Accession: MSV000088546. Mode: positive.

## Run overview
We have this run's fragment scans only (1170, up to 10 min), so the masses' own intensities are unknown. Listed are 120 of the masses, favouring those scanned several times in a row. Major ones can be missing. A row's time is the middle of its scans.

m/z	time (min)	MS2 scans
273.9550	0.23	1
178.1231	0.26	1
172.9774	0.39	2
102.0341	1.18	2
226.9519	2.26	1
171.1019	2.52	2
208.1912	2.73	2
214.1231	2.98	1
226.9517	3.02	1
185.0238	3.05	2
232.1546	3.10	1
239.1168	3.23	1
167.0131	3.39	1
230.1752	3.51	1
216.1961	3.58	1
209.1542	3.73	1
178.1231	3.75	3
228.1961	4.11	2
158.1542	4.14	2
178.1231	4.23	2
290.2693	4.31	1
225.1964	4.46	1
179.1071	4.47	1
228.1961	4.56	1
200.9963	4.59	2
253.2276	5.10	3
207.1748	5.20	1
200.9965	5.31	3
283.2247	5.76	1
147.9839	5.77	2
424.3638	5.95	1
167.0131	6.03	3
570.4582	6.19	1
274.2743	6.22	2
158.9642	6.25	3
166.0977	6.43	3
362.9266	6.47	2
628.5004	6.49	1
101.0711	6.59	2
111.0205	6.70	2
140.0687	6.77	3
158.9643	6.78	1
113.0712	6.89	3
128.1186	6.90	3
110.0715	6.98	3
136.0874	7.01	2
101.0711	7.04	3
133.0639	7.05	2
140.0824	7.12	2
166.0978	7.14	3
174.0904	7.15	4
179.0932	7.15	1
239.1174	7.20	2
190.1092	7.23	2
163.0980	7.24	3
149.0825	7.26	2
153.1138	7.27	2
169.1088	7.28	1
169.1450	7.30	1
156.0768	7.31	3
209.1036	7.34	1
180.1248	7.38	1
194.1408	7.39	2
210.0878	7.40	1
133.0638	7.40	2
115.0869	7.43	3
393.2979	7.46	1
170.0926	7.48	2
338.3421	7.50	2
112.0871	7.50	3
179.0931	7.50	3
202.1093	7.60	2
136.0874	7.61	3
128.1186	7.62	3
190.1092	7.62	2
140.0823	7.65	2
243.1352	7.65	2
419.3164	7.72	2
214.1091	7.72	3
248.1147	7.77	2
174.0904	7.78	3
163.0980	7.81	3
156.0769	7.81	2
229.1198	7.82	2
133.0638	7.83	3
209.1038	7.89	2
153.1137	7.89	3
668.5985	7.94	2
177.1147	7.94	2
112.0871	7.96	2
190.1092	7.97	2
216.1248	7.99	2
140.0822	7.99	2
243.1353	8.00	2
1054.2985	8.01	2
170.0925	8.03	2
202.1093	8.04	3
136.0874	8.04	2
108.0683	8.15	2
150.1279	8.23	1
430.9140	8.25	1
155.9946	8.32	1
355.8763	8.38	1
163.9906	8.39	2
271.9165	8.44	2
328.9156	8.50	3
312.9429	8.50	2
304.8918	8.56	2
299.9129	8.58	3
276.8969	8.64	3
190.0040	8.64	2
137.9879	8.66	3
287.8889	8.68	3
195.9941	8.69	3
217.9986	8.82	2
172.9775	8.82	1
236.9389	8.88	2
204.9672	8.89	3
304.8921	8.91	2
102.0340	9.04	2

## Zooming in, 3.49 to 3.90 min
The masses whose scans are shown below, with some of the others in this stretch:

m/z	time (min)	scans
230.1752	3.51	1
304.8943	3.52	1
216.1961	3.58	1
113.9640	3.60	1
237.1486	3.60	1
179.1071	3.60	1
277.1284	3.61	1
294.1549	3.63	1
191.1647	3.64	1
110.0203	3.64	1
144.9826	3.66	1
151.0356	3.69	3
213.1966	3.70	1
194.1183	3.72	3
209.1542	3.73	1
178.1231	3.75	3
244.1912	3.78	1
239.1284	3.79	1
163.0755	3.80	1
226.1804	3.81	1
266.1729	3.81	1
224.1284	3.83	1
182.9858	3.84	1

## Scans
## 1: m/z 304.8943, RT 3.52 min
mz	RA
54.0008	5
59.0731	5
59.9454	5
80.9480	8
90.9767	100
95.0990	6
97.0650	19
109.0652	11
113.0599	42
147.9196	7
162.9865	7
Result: Likely inorganic or metal-containing ion.

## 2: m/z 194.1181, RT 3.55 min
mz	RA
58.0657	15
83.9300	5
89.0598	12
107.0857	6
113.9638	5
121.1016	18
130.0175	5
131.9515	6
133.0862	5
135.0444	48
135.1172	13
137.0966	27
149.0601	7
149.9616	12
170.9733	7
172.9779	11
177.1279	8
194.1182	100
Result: C11H16NO2+; most likely C11H15NO2 as [M+H]+. No structure assigned.
Annotated peaks: 194.1182: C11H16NO2+ (precursor); 149.0601: C9H9O2+ (C2H7N lost); 137.0966: C9H13O+ (C2H3NO lost); 135.1172: C10H15+ (CHNO2 lost); 135.0444: C8H7O2+ (C3H9N lost); 121.1016: C9H13+ (C2H3NO2 lost); 107.0857: C8H11+ (C3H5NO2 lost); 58.0657: C3H8N+

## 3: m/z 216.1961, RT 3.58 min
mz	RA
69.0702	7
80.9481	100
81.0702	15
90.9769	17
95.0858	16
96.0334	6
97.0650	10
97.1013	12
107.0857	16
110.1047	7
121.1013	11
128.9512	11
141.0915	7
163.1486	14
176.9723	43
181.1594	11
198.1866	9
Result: The ion is C12H26NO2+. Some main peaks are unassigned, so the spectrum may be mixed.

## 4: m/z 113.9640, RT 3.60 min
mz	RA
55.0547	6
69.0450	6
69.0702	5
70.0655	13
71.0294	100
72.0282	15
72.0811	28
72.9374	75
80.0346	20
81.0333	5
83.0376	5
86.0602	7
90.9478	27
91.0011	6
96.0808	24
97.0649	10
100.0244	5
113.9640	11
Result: Probably not a sample metabolite as such: iron adduct ion, FeC2H4NO+. A better scan would help confirm this.

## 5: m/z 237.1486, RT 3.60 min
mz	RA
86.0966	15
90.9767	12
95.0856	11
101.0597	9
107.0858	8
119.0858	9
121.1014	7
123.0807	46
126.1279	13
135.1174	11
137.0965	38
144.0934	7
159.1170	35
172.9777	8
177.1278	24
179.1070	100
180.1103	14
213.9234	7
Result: Losses from the precursor: C2H4O2 to 177.1278. Low-mass fragments fit 159.1170 C12H15+, 137.0965 C9H13O+, 135.1174 C10H15+, 126.1279 C8H16N+, 123.0807 C8H11O+, 121.1014 C9H13+, 119.0858 C9H11+, 107.0858 C8H11+, 101.0597 C5H9O2+, 95.0856 C7H11+, 86.0966 C5H12N+. Commonly read as 86.0966 (leucine or isoleucine immonium), though other structures fit.

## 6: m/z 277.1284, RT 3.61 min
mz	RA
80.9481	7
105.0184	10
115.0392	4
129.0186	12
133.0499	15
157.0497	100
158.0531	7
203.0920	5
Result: C12H20O7, seen as [M+H]+. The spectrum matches Triethyl citrate, CCOC(=O)CC(O)(CC(=O)OCC)C(=O)OCC (MSI level 2).
Annotated peaks: 203.0920: C9H15O5+ (C3H6O2 lost); 157.0497: C7H9O4+; 133.0499: C5H9O4+; 129.0186: C5H5O4+; 115.0392: C5H7O3+; 105.0184: C3H5O4+

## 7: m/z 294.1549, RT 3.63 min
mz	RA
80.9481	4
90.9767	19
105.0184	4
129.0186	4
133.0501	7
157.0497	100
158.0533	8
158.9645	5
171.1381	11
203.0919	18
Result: Elutes with scan 6, and the two masses fit one molecule, C12H20O7, as [M+H]+ there and [M+NH4]+ here. Likely Triethyl citrate, CCOC(=O)CC(O)(CC(=O)OCC)C(=O)OCC (C12H20O7, [M+NH4]+). Class: Carboxylic acids and derivatives.
Annotated peaks: 203.0919: C9H15O5+ (C3H9NO2 lost); 171.1381: C10H19O2+; 157.0497: C7H9O4+; 133.0501: C5H9O4+; 129.0186: C5H5O4+; 105.0184: C3H5O4+
Chance of each structure for C12H20O7 [M+NH4]+: Triethyl citrate, CCOC(=O)CC(O)(CC(=O)OCC)C(=O)OCC (0.88); something else (0.12)

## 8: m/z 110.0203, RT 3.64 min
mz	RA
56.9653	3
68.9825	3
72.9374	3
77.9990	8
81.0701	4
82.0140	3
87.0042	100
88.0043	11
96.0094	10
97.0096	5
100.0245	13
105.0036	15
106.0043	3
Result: Likely inorganic or metal-containing ion.

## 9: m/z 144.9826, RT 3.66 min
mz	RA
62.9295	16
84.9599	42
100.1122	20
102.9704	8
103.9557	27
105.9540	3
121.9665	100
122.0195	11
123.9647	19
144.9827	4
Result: Likely inorganic or metal-containing ion.

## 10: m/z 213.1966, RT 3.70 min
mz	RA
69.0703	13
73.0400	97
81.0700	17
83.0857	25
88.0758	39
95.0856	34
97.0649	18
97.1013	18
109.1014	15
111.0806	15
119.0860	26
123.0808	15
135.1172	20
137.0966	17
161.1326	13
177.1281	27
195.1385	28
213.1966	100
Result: C12H25N2O+; most likely C12H24N2O as [M+H]+. No structure assigned. A better scan would help confirm this.
Annotated peaks: 213.1966: C12H25N2O+ (precursor); 135.1172: C10H15+; 111.0806: C7H11O+; 109.1014: C8H13+; 97.1013: C7H13+; 97.0649: C6H9O+; 95.0856: C7H11+; 88.0758: C4H10NO+; 83.0857: C6H11+; 81.0700: C6H9+; 73.0400: C2H5N2O+; 69.0703: C5H9+
Chance of each structure for C12H24N2O [M+H]+: C=CCCCCCCCCCNC(N)=O (in silico) (0.14); something else (0.86)

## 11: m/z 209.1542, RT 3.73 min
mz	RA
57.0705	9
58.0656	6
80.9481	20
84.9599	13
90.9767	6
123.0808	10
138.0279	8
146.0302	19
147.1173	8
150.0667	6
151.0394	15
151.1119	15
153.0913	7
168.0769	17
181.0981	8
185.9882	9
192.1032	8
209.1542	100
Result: Losses from the precursor: C4H8 to 153.0913. Low-mass fragments fit 151.1119 C10H15O+, 147.1173 C11H15+, 123.0808 C8H11O+, 58.0656 C3H8N+, 57.0705 C4H9+.

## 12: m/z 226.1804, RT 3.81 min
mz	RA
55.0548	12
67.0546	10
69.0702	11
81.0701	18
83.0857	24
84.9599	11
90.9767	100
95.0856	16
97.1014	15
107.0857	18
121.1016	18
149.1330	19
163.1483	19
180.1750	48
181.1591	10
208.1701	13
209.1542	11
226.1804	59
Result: Tentative composition C13H24NO2+.
Annotated peaks: 226.1804: C13H24NO2+ (precursor); 209.1542: C13H21O2+ (NH3 lost); 208.1701: C13H22NO+ (H2O lost); 181.1591: C12H21O+ (CH3NO lost); 180.1750: C12H22N+ (CH2O2 lost); 163.1483: C12H19+ (CH5NO2 lost); 149.1330: C11H17+ (C2H7NO2 lost); 121.1016: C9H13+; 107.0857: C8H11+; 97.1014: C7H13+; 95.0856: C7H11+; 83.0857: C6H11+; 81.0701: C6H9+; 69.0702: C5H9+; 67.0546: C5H7+; 55.0548: C4H7+

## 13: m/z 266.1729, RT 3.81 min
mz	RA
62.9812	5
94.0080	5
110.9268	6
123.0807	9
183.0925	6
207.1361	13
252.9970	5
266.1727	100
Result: Tentative composition C13H25NNaO3+. This ion alone may not settle the call.

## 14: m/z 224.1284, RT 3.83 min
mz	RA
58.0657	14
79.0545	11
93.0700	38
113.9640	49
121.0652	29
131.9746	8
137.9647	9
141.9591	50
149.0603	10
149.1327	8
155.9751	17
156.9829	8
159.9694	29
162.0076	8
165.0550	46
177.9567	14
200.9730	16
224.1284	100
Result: The ion is C12H18NO3+.

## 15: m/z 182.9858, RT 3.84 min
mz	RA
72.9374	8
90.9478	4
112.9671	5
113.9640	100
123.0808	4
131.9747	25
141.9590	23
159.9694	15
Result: Likely inorganic or metal-containing ion.

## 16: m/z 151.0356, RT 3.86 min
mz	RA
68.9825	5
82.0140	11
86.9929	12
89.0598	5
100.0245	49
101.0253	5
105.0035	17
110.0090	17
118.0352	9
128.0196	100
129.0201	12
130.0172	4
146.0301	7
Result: Probably not a sample metabolite as such: magnesium adduct ion, MgC5H7N2O2+.

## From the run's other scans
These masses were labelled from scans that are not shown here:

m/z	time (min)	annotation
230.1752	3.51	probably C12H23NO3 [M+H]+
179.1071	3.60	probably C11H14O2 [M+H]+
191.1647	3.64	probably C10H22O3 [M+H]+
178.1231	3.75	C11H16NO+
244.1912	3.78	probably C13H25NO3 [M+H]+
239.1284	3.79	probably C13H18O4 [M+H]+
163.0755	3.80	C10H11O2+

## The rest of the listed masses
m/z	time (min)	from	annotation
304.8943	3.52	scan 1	probably an inorganic or metal-containing ion
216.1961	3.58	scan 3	probably C12H26NO2+ (the spectrum may be mixed)
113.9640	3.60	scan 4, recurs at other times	probably an iron adduct ion (perhaps background, or a peak's tail)
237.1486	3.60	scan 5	unknown
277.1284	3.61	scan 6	putatively Triethyl citrate, C12H20O7 [M+H]+, usually a lab contaminant
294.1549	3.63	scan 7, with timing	probably [M+NH4]+ of the molecule that gives 277.1284 (putatively Triethyl citrate), usually a lab contaminant
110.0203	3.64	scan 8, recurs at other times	probably an inorganic or metal-containing ion (perhaps background, or a peak's tail)
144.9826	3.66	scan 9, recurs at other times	probably an inorganic or metal-containing ion (perhaps background, or a peak's tail)
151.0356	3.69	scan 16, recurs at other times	probably a magnesium adduct ion (perhaps background, or a peak's tail)
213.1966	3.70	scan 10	probably C12H24N2O [M+H]+
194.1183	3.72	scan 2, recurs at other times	probably C11H15NO2 [M+H]+ (perhaps background, or a peak's tail)
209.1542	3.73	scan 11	unknown
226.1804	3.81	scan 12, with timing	probably [M+H-H2O]+ of the molecule that gives 244.1912 (C13H25NO3)
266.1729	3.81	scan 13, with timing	probably [M+Na]+ of the molecule that gives 244.1912 (C13H25NO3)
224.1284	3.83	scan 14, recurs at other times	probably C12H18NO3+ (perhaps background, or a peak's tail)
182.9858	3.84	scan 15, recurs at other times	probably an inorganic or metal-containing ion (perhaps background, or a peak's tail)

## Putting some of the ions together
- At 3.61 min, 2 masses probably come from one molecule, putatively Triethyl citrate (C12H20O7), usually a lab contaminant: 277.1284 [M+H]+ and 294.1549 [M+NH4]+.
- At 3.78 min, 3 masses probably come from one molecule, C13H25NO3: 244.1912 [M+H]+, 266.1729 [M+Na]+ and 226.1804 [M+H-H2O]+.